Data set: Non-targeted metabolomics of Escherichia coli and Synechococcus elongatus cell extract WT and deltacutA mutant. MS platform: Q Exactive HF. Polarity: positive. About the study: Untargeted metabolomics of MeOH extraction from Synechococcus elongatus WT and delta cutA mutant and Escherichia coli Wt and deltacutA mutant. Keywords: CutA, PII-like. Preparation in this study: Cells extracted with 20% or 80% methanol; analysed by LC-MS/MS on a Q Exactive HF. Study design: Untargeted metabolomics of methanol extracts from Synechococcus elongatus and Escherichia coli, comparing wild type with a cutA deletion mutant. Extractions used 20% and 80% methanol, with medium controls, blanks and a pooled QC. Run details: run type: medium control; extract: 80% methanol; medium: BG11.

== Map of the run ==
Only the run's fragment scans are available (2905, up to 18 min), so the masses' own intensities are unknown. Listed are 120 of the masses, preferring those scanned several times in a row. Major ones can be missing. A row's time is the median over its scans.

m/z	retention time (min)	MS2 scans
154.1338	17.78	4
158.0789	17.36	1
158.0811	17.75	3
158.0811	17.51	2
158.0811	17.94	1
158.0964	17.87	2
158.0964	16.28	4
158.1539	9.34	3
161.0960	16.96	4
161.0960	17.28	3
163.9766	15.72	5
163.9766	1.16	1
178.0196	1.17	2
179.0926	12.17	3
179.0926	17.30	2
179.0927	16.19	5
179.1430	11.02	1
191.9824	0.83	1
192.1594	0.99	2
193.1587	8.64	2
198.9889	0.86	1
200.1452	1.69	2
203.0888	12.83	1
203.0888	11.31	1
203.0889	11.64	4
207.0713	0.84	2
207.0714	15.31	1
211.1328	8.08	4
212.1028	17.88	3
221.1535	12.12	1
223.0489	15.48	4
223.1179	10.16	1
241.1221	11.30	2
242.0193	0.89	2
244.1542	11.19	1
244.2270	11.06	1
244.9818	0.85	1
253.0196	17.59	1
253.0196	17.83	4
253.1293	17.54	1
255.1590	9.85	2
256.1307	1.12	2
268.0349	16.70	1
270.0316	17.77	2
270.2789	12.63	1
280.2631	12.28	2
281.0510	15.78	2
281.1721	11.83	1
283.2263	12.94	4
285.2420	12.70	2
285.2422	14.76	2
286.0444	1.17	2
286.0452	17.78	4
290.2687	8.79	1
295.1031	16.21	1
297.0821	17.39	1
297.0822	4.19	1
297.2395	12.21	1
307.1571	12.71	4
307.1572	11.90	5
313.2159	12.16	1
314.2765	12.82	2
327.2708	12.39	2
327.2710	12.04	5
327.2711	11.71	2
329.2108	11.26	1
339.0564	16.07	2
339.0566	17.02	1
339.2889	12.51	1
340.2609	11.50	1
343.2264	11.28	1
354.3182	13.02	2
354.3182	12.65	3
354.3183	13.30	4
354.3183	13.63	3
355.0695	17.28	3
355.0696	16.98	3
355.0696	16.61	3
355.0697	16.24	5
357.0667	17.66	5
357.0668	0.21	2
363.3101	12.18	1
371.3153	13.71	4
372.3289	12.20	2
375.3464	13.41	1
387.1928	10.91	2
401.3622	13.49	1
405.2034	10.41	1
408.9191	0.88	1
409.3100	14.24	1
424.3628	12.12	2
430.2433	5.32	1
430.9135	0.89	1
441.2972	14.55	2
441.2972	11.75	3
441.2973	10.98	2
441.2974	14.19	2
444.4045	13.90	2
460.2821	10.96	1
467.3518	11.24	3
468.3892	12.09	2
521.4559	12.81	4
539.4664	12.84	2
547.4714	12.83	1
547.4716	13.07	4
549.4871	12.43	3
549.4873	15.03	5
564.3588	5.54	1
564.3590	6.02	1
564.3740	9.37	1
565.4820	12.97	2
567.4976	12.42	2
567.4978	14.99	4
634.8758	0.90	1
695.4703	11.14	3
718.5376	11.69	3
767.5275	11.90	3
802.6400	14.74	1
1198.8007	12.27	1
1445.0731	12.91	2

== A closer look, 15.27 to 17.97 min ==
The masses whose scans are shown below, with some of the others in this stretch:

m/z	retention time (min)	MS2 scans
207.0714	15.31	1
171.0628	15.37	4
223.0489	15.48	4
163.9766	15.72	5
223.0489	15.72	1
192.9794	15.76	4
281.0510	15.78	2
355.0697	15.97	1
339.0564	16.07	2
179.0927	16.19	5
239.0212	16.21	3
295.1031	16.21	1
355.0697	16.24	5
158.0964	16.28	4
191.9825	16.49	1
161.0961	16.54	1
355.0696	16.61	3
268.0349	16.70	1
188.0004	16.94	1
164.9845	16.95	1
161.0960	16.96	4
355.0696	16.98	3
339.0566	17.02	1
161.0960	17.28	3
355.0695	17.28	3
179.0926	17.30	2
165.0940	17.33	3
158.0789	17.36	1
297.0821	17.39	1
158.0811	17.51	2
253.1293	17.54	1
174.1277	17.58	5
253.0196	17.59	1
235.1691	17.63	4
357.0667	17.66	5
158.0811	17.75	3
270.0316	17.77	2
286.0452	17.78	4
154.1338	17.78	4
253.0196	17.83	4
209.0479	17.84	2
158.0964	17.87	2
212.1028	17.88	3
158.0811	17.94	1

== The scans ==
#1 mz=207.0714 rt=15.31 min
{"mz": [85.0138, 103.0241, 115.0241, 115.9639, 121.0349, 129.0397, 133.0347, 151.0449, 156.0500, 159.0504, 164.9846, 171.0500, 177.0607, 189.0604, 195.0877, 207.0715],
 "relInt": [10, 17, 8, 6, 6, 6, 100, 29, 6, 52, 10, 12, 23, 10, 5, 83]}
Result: Losses from the precursor: CH2O to 177.0607, 2 H2O to 171.0500. No confident formula. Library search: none.

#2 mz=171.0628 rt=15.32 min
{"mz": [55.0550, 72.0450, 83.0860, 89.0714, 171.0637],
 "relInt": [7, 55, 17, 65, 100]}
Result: Tentative composition C6H12NaO4+.

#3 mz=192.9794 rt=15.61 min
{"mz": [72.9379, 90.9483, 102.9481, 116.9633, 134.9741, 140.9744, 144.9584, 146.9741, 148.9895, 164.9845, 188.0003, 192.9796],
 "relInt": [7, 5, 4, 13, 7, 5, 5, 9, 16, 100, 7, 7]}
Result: Likely inorganic or metal-containing ion.

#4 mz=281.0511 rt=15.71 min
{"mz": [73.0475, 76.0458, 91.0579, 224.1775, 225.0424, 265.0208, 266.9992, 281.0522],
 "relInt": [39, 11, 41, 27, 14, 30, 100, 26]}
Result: Likely siloxane background ion.

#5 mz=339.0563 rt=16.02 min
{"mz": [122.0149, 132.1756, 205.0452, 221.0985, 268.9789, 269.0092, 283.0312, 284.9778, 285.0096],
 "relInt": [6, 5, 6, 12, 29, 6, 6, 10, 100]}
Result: Likely siloxane background ion.

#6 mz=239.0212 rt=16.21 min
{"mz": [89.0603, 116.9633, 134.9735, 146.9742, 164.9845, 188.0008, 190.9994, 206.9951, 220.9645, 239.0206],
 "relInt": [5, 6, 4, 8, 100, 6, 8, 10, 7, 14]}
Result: Probably not a sample metabolite as such: iron adduct ion, FeC6H15O6+.

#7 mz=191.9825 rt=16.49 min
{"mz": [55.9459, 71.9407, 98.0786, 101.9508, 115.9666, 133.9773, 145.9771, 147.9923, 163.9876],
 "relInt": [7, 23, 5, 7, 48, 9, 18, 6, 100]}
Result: Likely inorganic or metal-containing ion.

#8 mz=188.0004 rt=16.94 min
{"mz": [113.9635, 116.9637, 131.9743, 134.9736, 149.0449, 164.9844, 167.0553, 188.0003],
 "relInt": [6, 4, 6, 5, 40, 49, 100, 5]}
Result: Likely inorganic or metal-containing ion.

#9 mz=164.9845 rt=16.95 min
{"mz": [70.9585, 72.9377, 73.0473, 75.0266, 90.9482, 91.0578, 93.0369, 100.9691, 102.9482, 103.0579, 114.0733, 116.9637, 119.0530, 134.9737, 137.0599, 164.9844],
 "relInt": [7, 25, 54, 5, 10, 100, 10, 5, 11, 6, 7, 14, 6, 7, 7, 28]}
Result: Likely inorganic or metal-containing ion.

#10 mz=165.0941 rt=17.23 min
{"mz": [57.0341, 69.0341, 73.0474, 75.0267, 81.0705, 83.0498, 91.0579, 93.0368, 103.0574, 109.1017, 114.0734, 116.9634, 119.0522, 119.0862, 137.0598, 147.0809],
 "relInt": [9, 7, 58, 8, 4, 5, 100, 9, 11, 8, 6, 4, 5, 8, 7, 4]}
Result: No confident formula. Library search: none.

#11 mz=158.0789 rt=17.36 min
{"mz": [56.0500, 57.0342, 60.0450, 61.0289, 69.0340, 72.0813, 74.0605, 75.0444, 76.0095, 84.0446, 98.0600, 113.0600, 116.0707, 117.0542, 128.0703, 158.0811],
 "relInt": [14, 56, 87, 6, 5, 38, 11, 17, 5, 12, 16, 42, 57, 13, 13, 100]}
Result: By mass alone: 116.0707 C5H10NO2+, 84.0446 C4H6NO+, 75.0444 C3H7O2+, 74.0605 C3H8NO+, 72.0813 C4H10N+, 61.0289 C2H5O2+, 60.0450 C2H6NO+. No confident formula. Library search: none.

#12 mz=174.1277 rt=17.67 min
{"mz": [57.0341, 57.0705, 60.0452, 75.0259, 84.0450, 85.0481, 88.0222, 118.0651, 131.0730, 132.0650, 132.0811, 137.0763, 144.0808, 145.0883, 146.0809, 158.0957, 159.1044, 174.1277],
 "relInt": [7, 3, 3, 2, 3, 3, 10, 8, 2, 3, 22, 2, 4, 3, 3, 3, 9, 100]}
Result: [M+H]+ of C12H15N, probably 2,2,4-Trimethyl-1,2-dihydroquinoline, CC1=CC(C)(C)Nc2ccccc21.
Candidates for C12H15N [M+H]+, with the chance of each:
  2,2,4-Trimethyl-1,2-dihydroquinoline, CC1=CC(C)(C)Nc2ccccc21 (0.79)
  something else (0.21)
Annotated peaks:
  174.1277 C12H16N+ (precursor)
  159.1044 C11H13N+•
  145.0883 C10H11N+•
  144.0808 C10H10N+ (C2H6 lost)
  132.0811 C9H10N+ (C3H6 lost)
  131.0730 C9H9N+•
  118.0651 C8H8N+ (C4H8 lost)
  57.0705 C4H9+ (C8H7N lost)

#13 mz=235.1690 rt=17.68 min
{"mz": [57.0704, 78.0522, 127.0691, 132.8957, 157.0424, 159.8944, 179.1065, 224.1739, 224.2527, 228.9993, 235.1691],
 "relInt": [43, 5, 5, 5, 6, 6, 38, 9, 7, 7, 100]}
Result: Tentatively 3,5-Ditert-butyl-4-hydroxybenzaldehyde, CC(C)(C)c1cc(C=O)cc(C(C)(C)C)c1O (C15H22O2, [M+H]+).
Candidates for C15H22O2 [M+H]+, with the chance of each:
  3,5-Ditert-butyl-4-hydroxybenzaldehyde, CC(C)(C)c1cc(C=O)cc(C(C)(C)C)c1O (0.55)
  3,5-Di-tert-butylsalicylaldehyde, CC(C)(C)c1cc(C=O)c(O)c(C(C)(C)C)c1 (0.12)
  something else (0.33)
Annotated peaks:
  235.1691 C15H23O2+ (precursor)
  179.1065 C11H15O2+ (C4H8 lost)
  57.0704 C4H9+ (C11H14O2 lost)

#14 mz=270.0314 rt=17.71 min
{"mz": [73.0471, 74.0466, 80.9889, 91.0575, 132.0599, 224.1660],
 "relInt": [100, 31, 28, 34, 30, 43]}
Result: Likely siloxane background ion. A better scan would help confirm this.

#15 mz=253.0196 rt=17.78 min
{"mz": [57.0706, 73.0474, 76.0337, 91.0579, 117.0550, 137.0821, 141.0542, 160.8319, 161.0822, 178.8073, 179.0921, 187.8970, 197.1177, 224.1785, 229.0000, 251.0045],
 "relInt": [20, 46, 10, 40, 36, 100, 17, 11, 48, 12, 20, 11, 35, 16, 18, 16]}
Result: Probably not a sample metabolite as such: iron adduct ion, FeC7H17O4S+. A better scan would help confirm this.

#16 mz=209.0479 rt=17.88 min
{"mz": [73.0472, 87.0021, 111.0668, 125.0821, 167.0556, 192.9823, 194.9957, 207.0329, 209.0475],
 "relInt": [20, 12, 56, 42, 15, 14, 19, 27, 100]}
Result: By mass alone: 111.0668 C4H7N4+. No confident formula. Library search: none.

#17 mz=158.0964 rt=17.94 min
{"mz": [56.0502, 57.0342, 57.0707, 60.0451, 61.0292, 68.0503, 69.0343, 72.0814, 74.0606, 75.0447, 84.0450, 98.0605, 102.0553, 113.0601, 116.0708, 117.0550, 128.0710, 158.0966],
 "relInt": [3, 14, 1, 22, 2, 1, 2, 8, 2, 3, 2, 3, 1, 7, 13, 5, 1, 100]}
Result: Composition C11H12N+; not identified further. Possibly formed in the source.

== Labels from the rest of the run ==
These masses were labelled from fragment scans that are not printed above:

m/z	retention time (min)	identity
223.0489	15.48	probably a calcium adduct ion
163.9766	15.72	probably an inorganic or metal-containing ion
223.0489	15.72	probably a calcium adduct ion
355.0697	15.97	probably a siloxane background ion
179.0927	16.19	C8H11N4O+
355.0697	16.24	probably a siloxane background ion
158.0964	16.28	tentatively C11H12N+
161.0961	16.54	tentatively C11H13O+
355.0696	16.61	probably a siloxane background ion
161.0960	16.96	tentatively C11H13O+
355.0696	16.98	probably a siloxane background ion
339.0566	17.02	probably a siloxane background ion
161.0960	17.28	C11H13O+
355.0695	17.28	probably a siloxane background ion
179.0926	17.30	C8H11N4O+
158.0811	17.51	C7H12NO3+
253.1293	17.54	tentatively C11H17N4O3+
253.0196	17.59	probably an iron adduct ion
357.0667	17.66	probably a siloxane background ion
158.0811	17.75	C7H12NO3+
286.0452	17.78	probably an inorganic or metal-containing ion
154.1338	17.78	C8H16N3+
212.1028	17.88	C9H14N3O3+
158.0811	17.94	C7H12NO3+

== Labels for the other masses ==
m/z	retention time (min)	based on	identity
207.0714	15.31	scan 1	no label
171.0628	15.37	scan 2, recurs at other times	tentatively C6H12NaO4+ (perhaps background, or a peak's tail)
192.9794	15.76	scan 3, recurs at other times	probably an inorganic or metal-containing ion (perhaps background, or a peak's tail)
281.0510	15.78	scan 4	probably a siloxane background ion
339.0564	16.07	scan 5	probably a siloxane background ion
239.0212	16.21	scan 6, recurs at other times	probably an iron adduct ion (perhaps background, or a peak's tail)
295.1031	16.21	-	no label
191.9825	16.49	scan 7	probably an inorganic or metal-containing ion
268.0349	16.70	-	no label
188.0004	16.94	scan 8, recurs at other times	probably an inorganic or metal-containing ion (perhaps background, or a peak's tail)
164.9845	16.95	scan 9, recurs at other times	probably an inorganic or metal-containing ion (perhaps background, or a peak's tail)
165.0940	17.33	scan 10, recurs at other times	no label (perhaps background, or a peak's tail)
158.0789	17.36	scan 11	no label
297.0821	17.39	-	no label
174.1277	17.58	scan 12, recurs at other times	likely 2,2,4-Trimethyl-1,2-dihydroquinoline, C12H15N [M+H]+, usually a lab contaminant (perhaps background, or a peak's tail)
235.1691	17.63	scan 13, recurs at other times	tentatively 3,5-Ditert-butyl-4-hydroxybenzaldehyde, C15H22O2 [M+H]+, usually a lab contaminant (perhaps background, or a peak's tail)
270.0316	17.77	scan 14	probably a siloxane background ion
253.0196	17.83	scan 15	probably an iron adduct ion
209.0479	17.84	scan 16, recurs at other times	no label (perhaps background, or a peak's tail)
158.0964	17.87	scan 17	probably C11H12N+